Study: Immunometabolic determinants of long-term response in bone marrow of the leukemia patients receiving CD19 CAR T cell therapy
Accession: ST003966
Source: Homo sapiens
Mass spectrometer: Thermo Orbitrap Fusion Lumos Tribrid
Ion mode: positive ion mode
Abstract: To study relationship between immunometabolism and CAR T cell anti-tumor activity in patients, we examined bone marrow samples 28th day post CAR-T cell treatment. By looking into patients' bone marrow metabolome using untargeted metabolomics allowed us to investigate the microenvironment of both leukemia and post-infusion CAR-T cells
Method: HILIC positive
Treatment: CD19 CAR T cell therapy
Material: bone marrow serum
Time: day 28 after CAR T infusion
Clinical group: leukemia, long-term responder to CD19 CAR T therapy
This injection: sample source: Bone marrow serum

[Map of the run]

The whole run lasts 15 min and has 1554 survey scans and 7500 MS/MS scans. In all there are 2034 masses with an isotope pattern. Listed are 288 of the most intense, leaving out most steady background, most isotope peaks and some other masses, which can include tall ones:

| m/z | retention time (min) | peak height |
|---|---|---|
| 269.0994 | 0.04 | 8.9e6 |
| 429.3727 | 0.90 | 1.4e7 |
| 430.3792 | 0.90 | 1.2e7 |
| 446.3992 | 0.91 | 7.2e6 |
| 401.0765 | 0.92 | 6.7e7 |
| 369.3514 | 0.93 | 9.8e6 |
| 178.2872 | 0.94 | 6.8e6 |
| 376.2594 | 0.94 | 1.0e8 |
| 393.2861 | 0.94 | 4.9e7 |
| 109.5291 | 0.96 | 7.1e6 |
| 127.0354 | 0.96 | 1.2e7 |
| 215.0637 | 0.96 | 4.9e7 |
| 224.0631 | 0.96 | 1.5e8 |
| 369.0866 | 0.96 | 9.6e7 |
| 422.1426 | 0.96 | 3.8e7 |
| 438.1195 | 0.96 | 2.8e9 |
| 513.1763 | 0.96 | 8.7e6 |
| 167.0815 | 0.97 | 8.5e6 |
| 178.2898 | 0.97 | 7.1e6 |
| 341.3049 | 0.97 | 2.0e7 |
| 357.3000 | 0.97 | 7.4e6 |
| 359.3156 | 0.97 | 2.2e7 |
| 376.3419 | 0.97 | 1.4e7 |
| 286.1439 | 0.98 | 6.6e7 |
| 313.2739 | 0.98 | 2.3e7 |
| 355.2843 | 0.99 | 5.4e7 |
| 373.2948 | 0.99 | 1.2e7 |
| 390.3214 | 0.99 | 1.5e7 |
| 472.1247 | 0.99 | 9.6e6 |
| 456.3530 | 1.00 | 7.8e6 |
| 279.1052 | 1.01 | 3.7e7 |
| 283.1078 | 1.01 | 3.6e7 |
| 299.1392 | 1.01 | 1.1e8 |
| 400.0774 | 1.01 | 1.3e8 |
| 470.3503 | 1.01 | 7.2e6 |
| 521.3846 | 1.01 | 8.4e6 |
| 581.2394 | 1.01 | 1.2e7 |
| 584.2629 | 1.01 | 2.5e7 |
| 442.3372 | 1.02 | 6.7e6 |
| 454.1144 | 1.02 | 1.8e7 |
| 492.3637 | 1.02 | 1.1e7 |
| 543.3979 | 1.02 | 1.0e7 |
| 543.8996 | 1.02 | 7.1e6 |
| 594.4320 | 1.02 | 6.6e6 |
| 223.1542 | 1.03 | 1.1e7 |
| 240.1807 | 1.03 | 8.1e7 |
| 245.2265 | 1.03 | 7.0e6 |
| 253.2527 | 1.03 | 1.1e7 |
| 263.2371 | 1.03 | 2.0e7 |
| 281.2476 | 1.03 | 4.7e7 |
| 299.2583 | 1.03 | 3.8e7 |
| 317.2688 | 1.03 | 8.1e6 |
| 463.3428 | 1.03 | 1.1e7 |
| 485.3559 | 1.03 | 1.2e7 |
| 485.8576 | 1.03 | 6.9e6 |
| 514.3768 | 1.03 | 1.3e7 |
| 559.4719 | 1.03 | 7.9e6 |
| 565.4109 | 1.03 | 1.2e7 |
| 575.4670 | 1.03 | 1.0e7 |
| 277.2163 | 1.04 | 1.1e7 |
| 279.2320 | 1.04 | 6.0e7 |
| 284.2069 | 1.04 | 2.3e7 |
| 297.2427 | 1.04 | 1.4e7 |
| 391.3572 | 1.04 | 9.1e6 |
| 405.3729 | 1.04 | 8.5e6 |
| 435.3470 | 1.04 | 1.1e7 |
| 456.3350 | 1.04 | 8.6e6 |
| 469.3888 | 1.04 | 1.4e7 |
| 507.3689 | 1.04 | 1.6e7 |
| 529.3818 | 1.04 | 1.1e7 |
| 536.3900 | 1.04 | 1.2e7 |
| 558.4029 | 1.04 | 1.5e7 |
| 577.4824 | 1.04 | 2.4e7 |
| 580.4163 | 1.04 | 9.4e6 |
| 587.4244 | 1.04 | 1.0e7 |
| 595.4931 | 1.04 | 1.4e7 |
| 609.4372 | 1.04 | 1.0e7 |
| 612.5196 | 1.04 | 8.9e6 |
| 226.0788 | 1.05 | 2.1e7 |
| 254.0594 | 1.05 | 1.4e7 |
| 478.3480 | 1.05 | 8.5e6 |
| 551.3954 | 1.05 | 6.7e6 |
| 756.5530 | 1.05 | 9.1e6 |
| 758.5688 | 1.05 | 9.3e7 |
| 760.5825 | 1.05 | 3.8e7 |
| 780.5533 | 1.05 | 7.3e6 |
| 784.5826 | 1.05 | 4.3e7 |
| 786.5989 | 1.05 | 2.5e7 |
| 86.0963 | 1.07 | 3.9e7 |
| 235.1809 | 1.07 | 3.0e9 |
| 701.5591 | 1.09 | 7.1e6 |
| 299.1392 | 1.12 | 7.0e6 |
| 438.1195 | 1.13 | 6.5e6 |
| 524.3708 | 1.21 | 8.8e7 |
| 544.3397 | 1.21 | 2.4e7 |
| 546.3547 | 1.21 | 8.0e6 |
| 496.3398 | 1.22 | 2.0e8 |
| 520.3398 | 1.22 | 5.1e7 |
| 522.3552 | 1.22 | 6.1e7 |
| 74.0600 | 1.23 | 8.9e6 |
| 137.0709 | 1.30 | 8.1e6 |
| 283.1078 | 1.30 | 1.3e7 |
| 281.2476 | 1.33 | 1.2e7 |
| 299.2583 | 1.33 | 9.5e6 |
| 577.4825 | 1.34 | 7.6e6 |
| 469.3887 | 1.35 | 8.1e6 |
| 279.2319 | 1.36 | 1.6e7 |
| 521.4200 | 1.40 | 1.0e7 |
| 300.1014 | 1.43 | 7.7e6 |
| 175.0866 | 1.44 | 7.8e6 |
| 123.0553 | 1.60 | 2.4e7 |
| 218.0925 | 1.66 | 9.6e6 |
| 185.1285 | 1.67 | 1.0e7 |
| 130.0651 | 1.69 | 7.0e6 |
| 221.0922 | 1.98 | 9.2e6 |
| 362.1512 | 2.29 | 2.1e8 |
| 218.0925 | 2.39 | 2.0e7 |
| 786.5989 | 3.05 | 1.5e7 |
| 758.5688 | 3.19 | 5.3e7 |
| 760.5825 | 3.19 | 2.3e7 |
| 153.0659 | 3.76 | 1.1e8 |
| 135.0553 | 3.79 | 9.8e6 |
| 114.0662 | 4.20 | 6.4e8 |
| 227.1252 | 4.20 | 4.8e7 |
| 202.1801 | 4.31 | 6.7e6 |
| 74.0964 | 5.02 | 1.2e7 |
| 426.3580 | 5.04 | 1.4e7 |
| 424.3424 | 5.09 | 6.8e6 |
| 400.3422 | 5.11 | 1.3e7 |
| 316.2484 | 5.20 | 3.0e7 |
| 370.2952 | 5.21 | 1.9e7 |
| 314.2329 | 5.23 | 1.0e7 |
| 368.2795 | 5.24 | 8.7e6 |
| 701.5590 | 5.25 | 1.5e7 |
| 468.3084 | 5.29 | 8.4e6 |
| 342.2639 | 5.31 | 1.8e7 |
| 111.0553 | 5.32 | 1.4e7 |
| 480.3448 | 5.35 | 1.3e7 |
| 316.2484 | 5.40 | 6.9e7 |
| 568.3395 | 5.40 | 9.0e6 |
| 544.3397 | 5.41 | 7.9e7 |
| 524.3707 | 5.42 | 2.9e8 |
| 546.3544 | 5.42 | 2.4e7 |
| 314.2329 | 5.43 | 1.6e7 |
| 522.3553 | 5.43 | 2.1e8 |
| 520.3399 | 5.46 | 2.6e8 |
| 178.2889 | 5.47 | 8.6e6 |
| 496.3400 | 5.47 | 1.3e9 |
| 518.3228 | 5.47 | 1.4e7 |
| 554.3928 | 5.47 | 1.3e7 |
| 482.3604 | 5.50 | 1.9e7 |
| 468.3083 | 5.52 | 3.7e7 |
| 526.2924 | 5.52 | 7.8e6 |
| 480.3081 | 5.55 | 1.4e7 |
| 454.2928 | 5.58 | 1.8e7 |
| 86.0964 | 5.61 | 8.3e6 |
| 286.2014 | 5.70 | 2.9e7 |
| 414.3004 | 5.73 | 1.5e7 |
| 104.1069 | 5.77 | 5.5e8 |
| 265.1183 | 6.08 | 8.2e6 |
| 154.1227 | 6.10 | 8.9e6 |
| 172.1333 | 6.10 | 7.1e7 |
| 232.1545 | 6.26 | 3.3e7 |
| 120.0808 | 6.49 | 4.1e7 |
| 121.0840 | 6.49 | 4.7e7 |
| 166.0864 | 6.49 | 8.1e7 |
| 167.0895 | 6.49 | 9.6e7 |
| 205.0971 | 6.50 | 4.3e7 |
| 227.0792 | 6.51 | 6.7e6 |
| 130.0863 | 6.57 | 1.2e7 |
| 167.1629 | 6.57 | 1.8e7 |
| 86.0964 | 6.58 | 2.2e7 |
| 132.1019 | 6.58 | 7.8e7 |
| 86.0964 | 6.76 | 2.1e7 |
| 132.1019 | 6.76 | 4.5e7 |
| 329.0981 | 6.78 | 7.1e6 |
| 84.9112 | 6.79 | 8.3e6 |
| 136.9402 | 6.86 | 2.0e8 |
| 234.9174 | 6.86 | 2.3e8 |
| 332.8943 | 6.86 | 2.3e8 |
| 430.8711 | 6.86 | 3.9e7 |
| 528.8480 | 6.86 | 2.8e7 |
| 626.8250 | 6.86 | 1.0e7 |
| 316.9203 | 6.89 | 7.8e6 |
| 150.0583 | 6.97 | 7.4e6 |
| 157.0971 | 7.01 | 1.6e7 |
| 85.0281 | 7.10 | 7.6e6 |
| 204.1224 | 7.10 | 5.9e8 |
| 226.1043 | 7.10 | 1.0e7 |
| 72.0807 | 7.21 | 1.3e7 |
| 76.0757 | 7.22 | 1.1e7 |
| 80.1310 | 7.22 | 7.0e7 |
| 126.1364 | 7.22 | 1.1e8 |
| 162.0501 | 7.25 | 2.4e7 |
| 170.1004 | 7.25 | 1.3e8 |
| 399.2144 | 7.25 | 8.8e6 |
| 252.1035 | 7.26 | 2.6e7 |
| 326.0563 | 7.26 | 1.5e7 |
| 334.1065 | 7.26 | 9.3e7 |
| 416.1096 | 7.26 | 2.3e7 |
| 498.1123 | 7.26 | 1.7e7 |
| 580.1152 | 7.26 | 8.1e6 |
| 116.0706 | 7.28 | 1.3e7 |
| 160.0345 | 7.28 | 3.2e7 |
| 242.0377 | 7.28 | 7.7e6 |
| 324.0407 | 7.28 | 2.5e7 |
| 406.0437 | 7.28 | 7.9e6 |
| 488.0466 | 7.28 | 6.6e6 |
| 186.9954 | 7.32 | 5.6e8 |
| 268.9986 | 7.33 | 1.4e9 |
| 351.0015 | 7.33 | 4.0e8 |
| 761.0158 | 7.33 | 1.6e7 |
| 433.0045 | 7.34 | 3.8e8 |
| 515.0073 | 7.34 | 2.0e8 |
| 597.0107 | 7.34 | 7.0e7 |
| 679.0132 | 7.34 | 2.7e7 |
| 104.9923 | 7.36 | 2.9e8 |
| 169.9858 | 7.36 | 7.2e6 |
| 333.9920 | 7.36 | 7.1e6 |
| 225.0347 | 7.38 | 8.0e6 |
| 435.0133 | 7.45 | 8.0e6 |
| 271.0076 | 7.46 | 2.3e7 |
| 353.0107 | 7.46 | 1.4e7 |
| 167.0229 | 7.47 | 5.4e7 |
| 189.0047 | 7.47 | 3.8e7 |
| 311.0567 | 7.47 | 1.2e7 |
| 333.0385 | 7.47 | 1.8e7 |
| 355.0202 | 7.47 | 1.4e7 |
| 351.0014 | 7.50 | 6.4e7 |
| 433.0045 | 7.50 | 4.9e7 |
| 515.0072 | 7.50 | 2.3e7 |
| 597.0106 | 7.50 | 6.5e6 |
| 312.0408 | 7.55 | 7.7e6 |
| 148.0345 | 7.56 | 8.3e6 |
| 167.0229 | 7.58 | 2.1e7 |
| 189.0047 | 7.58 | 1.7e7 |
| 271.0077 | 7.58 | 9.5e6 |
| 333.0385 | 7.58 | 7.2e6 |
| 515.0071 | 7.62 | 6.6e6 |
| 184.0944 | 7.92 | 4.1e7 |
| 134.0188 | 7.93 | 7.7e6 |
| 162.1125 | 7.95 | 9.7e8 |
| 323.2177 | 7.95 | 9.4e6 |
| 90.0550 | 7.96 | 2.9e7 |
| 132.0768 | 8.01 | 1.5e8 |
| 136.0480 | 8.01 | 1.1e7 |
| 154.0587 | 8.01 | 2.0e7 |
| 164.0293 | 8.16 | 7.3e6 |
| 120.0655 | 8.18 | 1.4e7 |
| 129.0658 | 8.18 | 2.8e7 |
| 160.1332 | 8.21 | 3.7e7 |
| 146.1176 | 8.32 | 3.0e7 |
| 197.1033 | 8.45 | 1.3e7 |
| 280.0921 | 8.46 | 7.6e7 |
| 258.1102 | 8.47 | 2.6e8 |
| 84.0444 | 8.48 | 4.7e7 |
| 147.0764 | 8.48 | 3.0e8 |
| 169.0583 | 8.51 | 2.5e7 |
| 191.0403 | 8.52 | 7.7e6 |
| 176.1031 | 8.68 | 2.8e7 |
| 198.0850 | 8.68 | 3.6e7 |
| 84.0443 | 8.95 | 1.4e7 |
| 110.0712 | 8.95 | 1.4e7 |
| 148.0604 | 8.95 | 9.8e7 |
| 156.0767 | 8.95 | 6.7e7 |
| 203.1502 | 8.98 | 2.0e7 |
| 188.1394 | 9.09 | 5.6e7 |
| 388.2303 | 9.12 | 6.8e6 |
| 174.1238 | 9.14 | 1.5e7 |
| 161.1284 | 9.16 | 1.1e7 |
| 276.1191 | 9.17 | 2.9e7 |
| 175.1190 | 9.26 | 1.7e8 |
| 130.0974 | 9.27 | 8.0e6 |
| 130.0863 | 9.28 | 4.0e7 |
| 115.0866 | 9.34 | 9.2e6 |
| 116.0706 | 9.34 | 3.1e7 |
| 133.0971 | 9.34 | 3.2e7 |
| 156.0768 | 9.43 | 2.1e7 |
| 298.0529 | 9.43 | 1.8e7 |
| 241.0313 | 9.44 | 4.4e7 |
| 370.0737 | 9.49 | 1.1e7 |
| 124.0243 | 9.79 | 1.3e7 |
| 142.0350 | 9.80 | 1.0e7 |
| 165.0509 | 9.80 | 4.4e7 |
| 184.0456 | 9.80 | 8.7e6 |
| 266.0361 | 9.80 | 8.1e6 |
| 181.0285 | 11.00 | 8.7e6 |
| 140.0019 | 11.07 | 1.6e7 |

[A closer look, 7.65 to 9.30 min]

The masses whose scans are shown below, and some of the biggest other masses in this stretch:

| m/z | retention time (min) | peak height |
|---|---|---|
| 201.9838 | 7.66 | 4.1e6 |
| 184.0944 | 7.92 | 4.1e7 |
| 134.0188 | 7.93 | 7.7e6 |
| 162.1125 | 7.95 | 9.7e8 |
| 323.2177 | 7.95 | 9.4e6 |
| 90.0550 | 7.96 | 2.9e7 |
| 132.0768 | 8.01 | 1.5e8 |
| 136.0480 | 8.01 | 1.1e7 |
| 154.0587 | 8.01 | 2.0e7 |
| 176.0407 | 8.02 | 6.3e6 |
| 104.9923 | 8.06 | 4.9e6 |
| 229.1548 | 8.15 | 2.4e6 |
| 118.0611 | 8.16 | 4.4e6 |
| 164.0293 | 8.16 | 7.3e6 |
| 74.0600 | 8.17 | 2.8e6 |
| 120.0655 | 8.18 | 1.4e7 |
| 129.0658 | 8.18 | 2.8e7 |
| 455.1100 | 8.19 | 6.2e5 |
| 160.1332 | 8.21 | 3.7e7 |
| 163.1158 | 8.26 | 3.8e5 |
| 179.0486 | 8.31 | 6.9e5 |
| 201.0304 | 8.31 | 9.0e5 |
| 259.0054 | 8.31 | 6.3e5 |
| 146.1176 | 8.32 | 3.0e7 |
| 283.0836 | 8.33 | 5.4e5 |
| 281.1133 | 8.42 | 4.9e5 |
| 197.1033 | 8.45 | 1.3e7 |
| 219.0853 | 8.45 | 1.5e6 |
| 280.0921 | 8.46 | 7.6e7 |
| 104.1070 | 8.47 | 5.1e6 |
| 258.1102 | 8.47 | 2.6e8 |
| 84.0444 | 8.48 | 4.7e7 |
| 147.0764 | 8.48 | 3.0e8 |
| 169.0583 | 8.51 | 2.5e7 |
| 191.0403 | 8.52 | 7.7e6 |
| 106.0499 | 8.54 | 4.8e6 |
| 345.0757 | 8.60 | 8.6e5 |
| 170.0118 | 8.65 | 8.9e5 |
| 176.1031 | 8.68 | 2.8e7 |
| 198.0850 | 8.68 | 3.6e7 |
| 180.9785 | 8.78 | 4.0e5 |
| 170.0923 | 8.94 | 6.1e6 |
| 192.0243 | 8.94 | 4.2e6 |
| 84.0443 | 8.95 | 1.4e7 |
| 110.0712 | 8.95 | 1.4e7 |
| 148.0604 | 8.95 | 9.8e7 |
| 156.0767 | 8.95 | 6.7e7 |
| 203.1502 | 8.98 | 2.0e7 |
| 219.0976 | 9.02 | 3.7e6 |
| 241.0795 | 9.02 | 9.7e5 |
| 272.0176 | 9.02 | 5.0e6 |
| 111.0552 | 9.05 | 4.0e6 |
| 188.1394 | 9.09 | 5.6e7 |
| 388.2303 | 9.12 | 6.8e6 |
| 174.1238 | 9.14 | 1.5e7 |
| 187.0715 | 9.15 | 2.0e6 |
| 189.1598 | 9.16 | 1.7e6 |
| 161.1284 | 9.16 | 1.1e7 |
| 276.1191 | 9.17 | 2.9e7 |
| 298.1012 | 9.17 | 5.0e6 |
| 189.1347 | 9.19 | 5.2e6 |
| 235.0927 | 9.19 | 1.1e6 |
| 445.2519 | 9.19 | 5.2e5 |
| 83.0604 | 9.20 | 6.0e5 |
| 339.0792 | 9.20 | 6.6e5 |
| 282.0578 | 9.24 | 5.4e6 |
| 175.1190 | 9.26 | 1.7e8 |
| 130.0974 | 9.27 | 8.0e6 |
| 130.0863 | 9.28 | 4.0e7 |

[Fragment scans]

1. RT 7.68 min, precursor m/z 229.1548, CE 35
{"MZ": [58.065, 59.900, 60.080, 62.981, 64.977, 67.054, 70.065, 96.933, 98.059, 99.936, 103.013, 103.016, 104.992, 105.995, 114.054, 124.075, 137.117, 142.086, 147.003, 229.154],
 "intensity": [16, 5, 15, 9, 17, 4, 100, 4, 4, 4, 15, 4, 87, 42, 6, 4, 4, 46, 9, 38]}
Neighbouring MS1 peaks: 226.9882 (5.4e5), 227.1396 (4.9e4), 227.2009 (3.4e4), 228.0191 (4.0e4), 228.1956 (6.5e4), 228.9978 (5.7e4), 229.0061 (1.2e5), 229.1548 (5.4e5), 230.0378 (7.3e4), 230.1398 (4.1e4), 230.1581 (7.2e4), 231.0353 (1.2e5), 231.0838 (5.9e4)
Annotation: Composition C11H21N2O3+; not identified further. This scan alone may not settle the call. Estimated probability 0.98.
Assigned peaks:
  229.154 C11H21N2O3+ precursor
  142.086 C7H12NO2+
  114.054 C5H8NO2+
  103.013 C2H3N2O3+
  98.059 C5H8NO+
  70.065 C4H8N+
  60.080 C3H10N+
  58.065 C3H8N+

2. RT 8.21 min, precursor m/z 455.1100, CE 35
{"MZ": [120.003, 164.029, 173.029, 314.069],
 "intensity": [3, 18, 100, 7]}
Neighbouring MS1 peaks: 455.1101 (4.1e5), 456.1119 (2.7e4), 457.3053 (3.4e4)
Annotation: No annotation.

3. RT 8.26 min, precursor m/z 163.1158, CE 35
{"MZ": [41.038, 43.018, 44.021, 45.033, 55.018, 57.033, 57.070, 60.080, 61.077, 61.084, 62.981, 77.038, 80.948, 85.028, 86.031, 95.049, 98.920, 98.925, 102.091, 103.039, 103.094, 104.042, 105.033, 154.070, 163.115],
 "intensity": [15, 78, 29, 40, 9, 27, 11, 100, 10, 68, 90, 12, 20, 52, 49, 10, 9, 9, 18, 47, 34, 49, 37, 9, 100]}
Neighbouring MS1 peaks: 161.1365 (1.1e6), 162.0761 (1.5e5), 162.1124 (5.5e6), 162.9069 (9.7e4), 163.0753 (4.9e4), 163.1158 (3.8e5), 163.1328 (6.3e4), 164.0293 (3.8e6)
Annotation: Composition C7H16NO3+; not identified further. Estimated probability 0.98. Likely class: Organonitrogen compounds. The selected precursor is its M+1 isotope peak.

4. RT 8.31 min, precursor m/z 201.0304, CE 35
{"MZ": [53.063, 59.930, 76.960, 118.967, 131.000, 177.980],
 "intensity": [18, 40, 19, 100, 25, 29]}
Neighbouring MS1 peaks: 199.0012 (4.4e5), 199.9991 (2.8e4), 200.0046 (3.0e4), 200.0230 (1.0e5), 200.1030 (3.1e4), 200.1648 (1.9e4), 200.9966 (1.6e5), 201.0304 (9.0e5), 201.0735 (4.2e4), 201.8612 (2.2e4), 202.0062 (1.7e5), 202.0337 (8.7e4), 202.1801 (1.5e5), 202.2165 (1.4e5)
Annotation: Composition C5H10N2NaO3S+; not identified further. Another ion of the same compound would help confirm this. Much of the strong signal is not assigned to this ion.

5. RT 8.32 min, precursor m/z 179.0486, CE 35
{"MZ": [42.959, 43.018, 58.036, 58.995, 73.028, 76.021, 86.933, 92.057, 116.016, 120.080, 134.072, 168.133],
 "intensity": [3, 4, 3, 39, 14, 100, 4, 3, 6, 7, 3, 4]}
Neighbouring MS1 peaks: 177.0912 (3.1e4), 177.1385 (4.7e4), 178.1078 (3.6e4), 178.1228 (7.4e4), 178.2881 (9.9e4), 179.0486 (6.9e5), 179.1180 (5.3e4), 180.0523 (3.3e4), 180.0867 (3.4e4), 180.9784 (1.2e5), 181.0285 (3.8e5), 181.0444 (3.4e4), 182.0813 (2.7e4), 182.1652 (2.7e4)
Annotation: Cys-gly, NC(CS)C(=O)NCC(=O)O or a close isomer (C5H10N2O3S, [M+H]+). Estimated probability 0.97. Likely class: Carboxylic acids and derivatives.
Assigned peaks:
  116.016 C4H6NOS+
  76.021 C2H6NS+
  73.028 C3H5O2+
  58.995 C2H3S+
  43.018 C2H3O+

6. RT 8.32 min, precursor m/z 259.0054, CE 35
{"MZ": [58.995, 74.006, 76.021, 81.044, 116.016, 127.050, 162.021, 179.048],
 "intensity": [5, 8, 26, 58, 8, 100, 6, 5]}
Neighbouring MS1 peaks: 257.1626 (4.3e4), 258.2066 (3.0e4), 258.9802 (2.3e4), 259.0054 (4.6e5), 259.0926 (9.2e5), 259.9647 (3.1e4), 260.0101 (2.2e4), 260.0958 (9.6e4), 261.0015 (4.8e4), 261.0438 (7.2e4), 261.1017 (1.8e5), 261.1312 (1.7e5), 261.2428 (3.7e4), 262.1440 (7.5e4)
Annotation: Formula candidates: C5H11N2O6S2+, score 0.50. The spectrum may be mixed.

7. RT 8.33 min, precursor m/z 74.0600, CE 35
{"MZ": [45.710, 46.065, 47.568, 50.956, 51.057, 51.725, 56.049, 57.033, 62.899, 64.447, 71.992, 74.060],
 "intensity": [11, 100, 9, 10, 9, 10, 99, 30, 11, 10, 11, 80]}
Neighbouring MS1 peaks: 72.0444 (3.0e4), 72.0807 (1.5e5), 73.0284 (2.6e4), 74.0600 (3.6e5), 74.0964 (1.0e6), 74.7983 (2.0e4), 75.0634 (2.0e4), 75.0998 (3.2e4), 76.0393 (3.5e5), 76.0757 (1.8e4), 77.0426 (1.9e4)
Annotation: Ion C3H8NO+, likely [M+H]+ of C3H7NO; structure open. Estimated probability 0.85. The spectrum may be mixed.
Assigned peaks:
  74.060 C3H8NO+ precursor
  57.033 C3H5O+
  56.049 C3H6N+
  46.065 C2H8N+
Ranked candidates for C3H7NO [M+H]+:
  0.14 Aminoacetone, CC(=O)CN
  0.09 Propanamide, CCC(N)=O
  0.03 2-aminoprop-2-en-1-ol, C=C(N)CO
  0.74 none of these

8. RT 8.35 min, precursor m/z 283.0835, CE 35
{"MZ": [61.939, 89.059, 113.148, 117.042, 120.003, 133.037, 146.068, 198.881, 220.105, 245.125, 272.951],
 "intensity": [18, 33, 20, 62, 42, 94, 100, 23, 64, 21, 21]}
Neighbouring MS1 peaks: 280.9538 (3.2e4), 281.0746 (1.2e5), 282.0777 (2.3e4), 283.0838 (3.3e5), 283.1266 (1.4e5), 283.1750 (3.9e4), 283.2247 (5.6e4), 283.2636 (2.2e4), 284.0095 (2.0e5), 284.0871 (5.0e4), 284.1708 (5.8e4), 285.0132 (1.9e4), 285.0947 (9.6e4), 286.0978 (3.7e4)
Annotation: Low-mass fragments fit 89.059 C4H9O2+. Often a marker: 89.059 (polyethylene glycol unit); isomers are possible. Formula candidates: C9H16N4NaO3S+, score 0.15.

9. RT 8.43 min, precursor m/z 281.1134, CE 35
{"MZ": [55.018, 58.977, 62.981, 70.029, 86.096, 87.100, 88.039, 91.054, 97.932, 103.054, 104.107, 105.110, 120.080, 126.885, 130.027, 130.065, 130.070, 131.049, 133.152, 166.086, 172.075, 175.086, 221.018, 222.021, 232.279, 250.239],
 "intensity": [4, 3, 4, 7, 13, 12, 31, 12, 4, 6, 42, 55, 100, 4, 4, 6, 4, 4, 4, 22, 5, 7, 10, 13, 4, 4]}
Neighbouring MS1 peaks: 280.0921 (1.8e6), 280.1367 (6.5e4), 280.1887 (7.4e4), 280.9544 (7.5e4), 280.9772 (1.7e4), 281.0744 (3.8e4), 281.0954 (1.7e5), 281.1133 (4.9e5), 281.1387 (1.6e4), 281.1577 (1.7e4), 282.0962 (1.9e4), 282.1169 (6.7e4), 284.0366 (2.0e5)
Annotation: Tentatively Asp-Phe, NC(CC(=O)O)C(=O)NC(Cc1ccccc1)C(=O)O or a related isomer (C13H16N2O5, [M+H]+). Estimated probability 0.68. Likely class: Carboxylic acids and derivatives.
Assigned peaks:
  175.086 C10H11N2O+
  172.075 C11H10NO+
  166.086 C9H12NO2+
  131.049 C9H7O+
  130.065 C9H8N+
  120.080 C8H10N+
  103.054 C8H7+
  91.054 C7H7+
  88.039 C3H6NO2+
  86.096 C5H12N+
  70.029 C3H4NO+
  55.018 C3H3O+

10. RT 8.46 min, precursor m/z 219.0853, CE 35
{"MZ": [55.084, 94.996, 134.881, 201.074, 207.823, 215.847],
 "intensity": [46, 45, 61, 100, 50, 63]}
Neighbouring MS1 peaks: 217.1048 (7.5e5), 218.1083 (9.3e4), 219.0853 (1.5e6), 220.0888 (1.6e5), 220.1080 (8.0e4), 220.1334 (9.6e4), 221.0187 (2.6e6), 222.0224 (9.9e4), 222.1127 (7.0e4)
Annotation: Composition C8H12N4NaO2+; not identified further. Another ion of the same compound would help confirm this. Much of the strong signal is not assigned to this ion.

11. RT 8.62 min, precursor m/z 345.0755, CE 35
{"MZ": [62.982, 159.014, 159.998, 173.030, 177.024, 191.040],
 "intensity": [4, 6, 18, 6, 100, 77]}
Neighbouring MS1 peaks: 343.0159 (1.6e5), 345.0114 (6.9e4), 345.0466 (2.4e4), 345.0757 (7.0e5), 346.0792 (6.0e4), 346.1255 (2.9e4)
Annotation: No annotation.

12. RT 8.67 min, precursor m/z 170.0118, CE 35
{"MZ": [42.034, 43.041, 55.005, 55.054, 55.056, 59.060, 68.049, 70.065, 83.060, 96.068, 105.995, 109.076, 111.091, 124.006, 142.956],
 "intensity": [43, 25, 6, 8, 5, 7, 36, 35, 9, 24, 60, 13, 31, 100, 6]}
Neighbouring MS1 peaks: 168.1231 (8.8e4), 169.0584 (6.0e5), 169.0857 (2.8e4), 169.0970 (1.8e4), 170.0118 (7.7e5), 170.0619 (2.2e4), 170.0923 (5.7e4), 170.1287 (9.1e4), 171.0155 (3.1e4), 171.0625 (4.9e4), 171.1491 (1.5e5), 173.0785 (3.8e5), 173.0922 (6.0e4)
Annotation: Likely cysteic acid, NC(CS(=O)(=O)O)C(=O)O (C3H7NO5S, [M+H]+). Estimated probability 0.73. Likely class: Carboxylic acids and derivatives.
Assigned peaks:
  124.006 C2H6NO3S+
  105.995 C2H4NO2S+
  42.034 C2H4N+
Ranked candidates for C3H7NO5S [M+H]+:
  0.73 cysteic acid, NC(CS(=O)(=O)O)C(=O)O
  0.27 none of these

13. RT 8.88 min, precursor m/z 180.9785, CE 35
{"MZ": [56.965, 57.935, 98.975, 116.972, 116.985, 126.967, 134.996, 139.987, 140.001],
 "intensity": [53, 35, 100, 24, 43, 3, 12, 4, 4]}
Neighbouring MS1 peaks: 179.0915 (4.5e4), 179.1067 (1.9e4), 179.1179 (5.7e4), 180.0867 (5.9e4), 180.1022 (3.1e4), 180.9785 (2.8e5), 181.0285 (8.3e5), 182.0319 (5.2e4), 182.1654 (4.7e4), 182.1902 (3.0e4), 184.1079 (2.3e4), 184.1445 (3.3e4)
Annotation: Reads as inorganic or metal-containing ion. Estimated probability 0.80. The spectrum may be mixed.

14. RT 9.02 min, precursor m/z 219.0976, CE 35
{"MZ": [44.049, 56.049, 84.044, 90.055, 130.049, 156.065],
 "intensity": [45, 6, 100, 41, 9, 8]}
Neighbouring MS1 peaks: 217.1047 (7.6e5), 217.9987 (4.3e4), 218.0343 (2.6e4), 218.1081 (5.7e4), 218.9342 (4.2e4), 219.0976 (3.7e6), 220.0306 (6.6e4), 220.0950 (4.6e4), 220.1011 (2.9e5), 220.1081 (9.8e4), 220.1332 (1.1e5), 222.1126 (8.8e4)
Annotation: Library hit: Gamma-Glutamylalanine; C8H14N2O5; [M+H]+; CC(NC(=O)CCC(N)C(=O)O)C(=O)O. Stereochemistry is not determined. Compound class: Carboxylic acids and derivatives.
Assigned peaks:
  156.065 C7H10NO3+
  130.049 C5H8NO3+
  90.055 C3H8NO2+
  84.044 C4H6NO+
  56.049 C3H6N+
  44.049 C2H6N+

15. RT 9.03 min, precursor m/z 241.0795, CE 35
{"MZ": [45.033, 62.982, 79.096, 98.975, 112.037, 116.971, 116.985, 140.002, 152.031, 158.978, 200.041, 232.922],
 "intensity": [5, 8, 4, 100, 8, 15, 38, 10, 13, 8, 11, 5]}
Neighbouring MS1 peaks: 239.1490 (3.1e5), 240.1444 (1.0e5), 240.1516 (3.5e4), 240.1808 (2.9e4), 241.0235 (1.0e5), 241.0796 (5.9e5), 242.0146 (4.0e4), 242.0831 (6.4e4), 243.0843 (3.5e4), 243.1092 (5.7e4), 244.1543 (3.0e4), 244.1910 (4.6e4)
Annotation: Appears at about the same time as scan 14, and together they fit one molecule, C8H14N2O5, as [M+H]+ there and [M+Na]+ here. The ion is then C8H14N2NaO5+.

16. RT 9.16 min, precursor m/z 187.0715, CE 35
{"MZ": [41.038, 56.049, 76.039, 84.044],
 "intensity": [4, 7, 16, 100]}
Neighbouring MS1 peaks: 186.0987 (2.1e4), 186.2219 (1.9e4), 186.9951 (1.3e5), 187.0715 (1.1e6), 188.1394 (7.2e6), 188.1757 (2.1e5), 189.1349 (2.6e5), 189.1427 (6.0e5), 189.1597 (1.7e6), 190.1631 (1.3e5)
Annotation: Composition C7H11N2O4+; not identified further. Estimated probability 1.00.
Assigned peaks:
  84.044 C4H6NO+
  76.039 C2H6NO2+
  56.049 C3H6N+
Ranked candidates:
  0.12 NC(CCC(=O)O)C(=O)NCC(=O)O as [M+H-H2O]+
  0.08 Pyroglutamylglycine, O=C(O)CNC(=O)C1CCC(O)=N1 as [M+H]+
  0.80 none of these

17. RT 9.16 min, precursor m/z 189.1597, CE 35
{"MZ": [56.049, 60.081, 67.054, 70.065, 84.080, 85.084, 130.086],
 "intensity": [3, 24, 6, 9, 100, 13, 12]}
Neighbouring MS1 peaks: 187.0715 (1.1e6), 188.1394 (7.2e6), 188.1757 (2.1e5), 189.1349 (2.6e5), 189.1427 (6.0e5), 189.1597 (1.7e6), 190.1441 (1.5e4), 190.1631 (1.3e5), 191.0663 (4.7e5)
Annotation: [M+H]+ of Nepsilon,nepsilon,nepsilon-trimethyllysine (C9H20N2O2); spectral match. C[N+](C)(C)CCCCC(N)C(=O)[O-]. (Carboxylic acids and derivatives).
Assigned peaks:
  130.086 C6H12NO2+
  84.080 C5H10N+
  67.054 C5H7+
  60.081 C3H10N+ protonated trimethylamine
  56.049 C3H6N+

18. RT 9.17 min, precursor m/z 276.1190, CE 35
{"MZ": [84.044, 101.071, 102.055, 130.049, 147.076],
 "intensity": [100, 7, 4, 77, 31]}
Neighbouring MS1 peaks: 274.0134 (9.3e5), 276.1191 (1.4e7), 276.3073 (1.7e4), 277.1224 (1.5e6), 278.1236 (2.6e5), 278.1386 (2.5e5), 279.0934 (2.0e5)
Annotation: Composition C10H18N3O6+; not identified further. Estimated probability 1.00. Likely class: Carboxylic acids and derivatives.
Assigned peaks:
  147.076 C5H11N2O3+
  130.049 C5H8NO3+
  102.055 C4H8NO2+
  101.071 C4H9N2O+
  84.044 C4H6NO+

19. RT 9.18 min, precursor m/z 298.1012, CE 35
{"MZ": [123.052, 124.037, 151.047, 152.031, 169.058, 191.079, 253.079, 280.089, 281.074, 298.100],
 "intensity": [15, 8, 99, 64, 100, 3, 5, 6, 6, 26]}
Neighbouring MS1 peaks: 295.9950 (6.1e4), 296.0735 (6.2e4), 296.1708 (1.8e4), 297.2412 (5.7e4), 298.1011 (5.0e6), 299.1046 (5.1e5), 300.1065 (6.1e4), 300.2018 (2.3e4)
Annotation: Likely gamma-Glutamylglutamine, NC(=O)CCC(NC(=O)CCC(N)C(=O)O)C(=O)O (C10H17N3O6, [M+Na]+). Estimated probability 0.85. Likely class: Carboxylic acids and derivatives.
Assigned peaks:
  298.100 C10H17N3NaO6+ precursor
  281.074 C10H14N2NaO6+
  280.089 C10H15N3NaO5+
  253.079 C9H14N2NaO5+
  169.058 C5H10N2NaO3+
  152.031 C5H7NNaO3+
  151.047 C5H8N2NaO2+
  124.037 C4H7NNaO2+
  123.052 C4H8N2NaO+
Ranked candidates for C10H17N3O6 [M+Na]+:
  0.85 gamma-Glutamylglutamine, NC(=O)CCC(NC(=O)CCC(N)C(=O)O)C(=O)O
  0.15 none of these

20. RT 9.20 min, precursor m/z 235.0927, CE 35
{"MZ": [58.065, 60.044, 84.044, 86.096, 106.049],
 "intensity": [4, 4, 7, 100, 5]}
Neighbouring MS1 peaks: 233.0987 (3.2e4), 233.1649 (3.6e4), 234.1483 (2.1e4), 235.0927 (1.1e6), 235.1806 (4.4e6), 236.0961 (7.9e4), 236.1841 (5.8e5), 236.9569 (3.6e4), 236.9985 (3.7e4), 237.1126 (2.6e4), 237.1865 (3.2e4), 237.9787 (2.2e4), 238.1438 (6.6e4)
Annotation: Best ion formula, uncertain: C8H15N2O6+. Estimated probability 0.66. Likely class: Carboxylic acids and derivatives. The spectrum may be mixed.
Assigned peaks:
  106.049 C3H8NO3+
  86.096 C5H12N+
  84.044 C4H6NO+
  58.065 C3H8N+
Ranked candidates for C8H14N2O6 [M+H]+:
  0.06 H-glu-ser-oh, NC(CCC(=O)O)C(=O)NC(CO)C(=O)O
  0.05 NC(CCC(=O)NC(CO)C(=O)O)C(=O)O
  0.89 none of these

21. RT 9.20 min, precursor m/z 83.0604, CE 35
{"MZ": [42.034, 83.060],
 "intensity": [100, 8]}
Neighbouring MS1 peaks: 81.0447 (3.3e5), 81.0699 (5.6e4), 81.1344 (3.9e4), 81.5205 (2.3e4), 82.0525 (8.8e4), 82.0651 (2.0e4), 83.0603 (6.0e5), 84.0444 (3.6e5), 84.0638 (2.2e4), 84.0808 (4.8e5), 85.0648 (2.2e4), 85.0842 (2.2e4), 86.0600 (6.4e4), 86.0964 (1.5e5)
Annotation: Composition C4H7N2+; not identified further. May be an in-source fragment. Estimated probability 0.99.
Assigned peaks:
  83.060 C4H7N2+ precursor
  42.034 C2H4N+

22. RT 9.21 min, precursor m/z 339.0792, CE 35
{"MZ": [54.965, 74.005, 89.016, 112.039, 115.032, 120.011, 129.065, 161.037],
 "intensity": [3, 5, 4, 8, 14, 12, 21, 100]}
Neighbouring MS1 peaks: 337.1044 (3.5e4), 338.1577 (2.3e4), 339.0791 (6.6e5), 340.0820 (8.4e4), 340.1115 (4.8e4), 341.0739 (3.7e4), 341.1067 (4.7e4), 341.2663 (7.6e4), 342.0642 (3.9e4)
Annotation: Ion C10H19N4O5S2+, likely [M+H]+ of C10H18N4O5S2; structure open. Estimated probability 0.98. Likely class: Carboxylic acids and derivatives.
Assigned peaks:
  161.037 C5H9N2O2S+
  129.065 C5H9N2O2+
  120.011 C3H6NO2S+
  115.032 C4H7N2S+
  112.039 C5H6NO2+
  74.005 C2H4NS+

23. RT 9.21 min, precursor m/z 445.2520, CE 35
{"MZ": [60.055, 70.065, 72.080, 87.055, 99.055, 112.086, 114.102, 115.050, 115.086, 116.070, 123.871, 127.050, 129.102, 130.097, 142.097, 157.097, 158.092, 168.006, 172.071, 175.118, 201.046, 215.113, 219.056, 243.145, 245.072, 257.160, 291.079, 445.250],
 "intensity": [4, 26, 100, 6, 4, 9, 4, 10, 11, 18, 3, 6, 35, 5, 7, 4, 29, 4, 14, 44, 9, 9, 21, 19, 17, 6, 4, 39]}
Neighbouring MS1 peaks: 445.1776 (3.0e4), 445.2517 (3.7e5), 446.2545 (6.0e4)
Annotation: Ion C17H33N8O6+, likely [M+H]+ of C17H32N8O6; structure open. Estimated probability 0.91. Likely class: Polypeptides.
Assigned peaks:
  445.250 C17H33N8O6+ precursor
  257.160 C11H21N4O3+
  243.145 C10H19N4O3+
  215.113 C8H15N4O3+
  175.118 C6H15N4O2+
  172.071 C6H10N3O3+
  158.092 C6H12N3O2+
  157.097 C7H13N2O2+
  142.097 C6H12N3O+
  130.097 C5H12N3O+
  129.102 C6H13N2O+
  127.050 C5H7N2O2+
  116.070 C5H10NO2+
  115.086 C5H11N2O+
  115.050 C4H7N2O2+
  114.102 C5H12N3+
  112.086 C5H10N3+
  87.055 C3H7N2O+
  72.080 C4H10N+
  70.065 C4H8N+

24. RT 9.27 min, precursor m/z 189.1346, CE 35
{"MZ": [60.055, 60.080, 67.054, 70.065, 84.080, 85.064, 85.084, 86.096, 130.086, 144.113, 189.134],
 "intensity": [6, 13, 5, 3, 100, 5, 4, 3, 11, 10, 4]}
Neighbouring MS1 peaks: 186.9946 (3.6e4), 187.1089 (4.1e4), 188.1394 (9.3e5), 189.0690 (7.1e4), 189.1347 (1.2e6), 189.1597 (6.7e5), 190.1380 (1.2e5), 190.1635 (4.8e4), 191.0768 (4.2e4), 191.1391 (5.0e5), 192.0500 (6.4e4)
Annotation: Neutral formula C7H16N4O2 ([M+H]+); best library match Homoarginine, SMILES N=C(N)NCCCCC(N)C(=O)O. Class: Organic acids and derivatives > Carboxylic acids and derivatives.
Assigned peaks:
  189.134 C7H17N4O2+ precursor
  144.113 C6H14N3O+
  130.086 C6H12NO2+ (piece *CCCCC(N)C(=O)O)
  86.096 C5H12N+
  85.064 C5H9O+
  84.080 C5H10N+
  67.054 C5H7+

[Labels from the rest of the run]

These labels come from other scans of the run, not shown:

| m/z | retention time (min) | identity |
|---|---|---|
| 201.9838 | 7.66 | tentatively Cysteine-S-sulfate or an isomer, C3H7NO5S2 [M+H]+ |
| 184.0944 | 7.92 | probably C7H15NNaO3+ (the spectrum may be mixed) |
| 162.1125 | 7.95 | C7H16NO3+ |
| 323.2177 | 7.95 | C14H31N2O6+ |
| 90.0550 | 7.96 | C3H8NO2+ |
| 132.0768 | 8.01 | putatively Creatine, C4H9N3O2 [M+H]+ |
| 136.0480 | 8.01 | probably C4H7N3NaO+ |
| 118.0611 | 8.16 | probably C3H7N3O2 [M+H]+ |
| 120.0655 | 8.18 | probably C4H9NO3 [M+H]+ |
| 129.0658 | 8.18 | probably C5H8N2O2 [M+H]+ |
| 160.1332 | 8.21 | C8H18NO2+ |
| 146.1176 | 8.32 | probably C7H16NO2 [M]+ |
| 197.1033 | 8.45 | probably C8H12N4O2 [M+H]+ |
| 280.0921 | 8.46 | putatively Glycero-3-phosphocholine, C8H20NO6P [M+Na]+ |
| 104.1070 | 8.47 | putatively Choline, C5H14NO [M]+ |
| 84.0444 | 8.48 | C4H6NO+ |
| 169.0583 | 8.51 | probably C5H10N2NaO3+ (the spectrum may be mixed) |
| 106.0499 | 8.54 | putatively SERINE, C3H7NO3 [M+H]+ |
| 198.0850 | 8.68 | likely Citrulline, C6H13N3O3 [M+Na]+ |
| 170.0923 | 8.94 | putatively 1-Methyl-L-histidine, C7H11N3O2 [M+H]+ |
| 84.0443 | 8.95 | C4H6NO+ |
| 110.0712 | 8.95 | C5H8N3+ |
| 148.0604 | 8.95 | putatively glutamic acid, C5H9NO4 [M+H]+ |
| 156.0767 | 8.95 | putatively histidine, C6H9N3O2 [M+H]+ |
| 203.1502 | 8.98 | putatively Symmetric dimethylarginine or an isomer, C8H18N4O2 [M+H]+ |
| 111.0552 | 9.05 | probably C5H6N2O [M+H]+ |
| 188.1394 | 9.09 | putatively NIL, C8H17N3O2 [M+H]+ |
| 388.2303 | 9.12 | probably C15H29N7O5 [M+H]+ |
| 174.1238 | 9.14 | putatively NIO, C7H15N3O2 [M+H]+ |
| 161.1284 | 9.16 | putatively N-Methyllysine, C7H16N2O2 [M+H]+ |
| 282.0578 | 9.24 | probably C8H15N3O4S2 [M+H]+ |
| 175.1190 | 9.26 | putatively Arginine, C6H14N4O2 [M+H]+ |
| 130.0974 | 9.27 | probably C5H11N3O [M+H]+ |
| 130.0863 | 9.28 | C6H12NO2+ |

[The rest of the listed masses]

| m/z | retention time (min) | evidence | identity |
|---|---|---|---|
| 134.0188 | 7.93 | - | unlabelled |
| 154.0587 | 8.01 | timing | probably [M+Na]+ of the molecule that gives 132.0768 (putatively Creatine) |
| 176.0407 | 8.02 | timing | probably [M+2Na-H]+ of the molecule that gives 132.0768 (putatively Creatine) |
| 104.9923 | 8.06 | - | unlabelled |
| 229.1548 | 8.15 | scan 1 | probably C11H21N2O3+ |
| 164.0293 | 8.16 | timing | probably [M+2Na-H]+ of the molecule that gives 120.0655 (C4H9NO3) |
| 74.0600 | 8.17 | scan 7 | probably C3H7NO [M+H]+ (the spectrum may be mixed) |
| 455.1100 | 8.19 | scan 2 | unlabelled |
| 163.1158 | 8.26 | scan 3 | perhaps an isotope peak of C7H16NO3+ |
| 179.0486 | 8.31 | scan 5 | Cys-gly or an isomer, C5H10N2O3S [M+H]+ |
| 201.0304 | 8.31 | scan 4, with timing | probably [M+Na]+ of the molecule that gives 179.0486 (Cys-gly or an isomer) |
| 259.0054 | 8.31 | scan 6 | unlabelled |
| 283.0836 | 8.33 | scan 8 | unlabelled |
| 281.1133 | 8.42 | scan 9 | tentatively Asp-Phe or an isomer, C13H16N2O5 [M+H]+ |
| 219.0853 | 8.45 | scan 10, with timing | probably [M+Na]+ of the molecule that gives 197.1033 (C8H12N4O2) |
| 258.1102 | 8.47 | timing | probably [M+H]+ of the molecule that gives 280.0921 (putatively Glycero-3-phosphocholine) |
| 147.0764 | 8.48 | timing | probably [M+H]+ of the molecule that gives 169.0583 (C5H10N2O3) |
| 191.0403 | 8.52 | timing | probably [M+2Na-H]+ of the molecule that gives 169.0583 (C5H10N2O3) |
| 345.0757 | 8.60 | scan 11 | unlabelled |
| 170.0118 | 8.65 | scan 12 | likely cysteic acid, C3H7NO5S [M+H]+ |
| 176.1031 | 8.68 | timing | probably [M+H]+ of the molecule that gives 198.0850 (likely Citrulline) |
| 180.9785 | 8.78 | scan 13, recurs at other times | probably an inorganic or metal-containing ion (perhaps background, or a peak's tail) |
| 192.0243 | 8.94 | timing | probably [M+2Na-H]+ of the molecule that gives 148.0604 (putatively glutamic acid) |
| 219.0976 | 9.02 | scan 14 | putatively Gamma-Glutamylalanine, C8H14N2O5 [M+H]+ |
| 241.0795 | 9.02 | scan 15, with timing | probably [M+Na]+ of the molecule that gives 219.0976 (putatively Gamma-Glutamylalanine) |
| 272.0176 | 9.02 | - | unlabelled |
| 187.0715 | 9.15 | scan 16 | C7H11N2O4+ |
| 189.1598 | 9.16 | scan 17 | putatively Nepsilon,nepsilon,nepsilon-trimethyllysine, C9H20N2O2 [M+H]+ |
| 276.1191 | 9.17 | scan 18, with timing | probably [M+H]+ of the molecule that gives 298.1012 (likely gamma-Glutamylglutamine) |
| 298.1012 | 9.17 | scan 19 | likely gamma-Glutamylglutamine, C10H17N3O6 [M+Na]+ |
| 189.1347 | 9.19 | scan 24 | putatively Homoarginine, C7H16N4O2 [M+H]+ |
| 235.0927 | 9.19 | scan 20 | tentatively C8H15N2O6+ (the spectrum may be mixed) |
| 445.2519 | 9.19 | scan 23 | probably C17H32N8O6 [M+H]+ |
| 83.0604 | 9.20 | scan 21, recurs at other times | C4H7N2+ (perhaps background, or a peak's tail) |
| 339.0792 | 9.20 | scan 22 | probably C10H18N4O5S2 [M+H]+ |

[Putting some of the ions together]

- At 8.01 min, 3 masses probably come from one molecule, putatively Creatine (C4H9N3O2): 132.0768 [M+H]+, 154.0587 [M+Na]+ and 176.0407 [M+2Na-H]+.
- At 8.18 min, 2 masses probably come from one molecule, C4H9NO3: 120.0655 [M+H]+ and 164.0293 [M+2Na-H]+.
- At 8.31 min, 2 masses probably come from one molecule, Cys-gly or an isomer (C5H10N2O3S): 179.0486 [M+H]+ and 201.0304 [M+Na]+.
- At 8.45 min, 2 masses probably come from one molecule, C8H12N4O2: 197.1033 [M+H]+ and 219.0853 [M+Na]+.
- At 8.46 min, 2 masses probably come from one molecule, putatively Glycero-3-phosphocholine (C8H20NO6P): 280.0921 [M+Na]+ and 258.1102 [M+H]+.
- At 8.51 min, 3 masses probably come from one molecule, C5H10N2O3: 169.0583 [M+Na]+, 147.0764 [M+H]+ and 191.0403 [M+2Na-H]+.
- At 8.68 min, 2 masses probably come from one molecule, likely Citrulline (C6H13N3O3): 198.0850 [M+Na]+ and 176.1031 [M+H]+.
- At 8.95 min, 2 masses probably come from one molecule, putatively glutamic acid (C5H9NO4): 148.0604 [M+H]+ and 192.0243 [M+2Na-H]+.
- At 9.02 min, 2 masses probably come from one molecule, putatively Gamma-Glutamylalanine (C8H14N2O5): 219.0976 [M+H]+ and 241.0795 [M+Na]+.
- At 9.17 min, 2 masses probably come from one molecule, likely gamma-Glutamylglutamine (C10H17N3O6): 298.1012 [M+Na]+ and 276.1191 [M+H]+.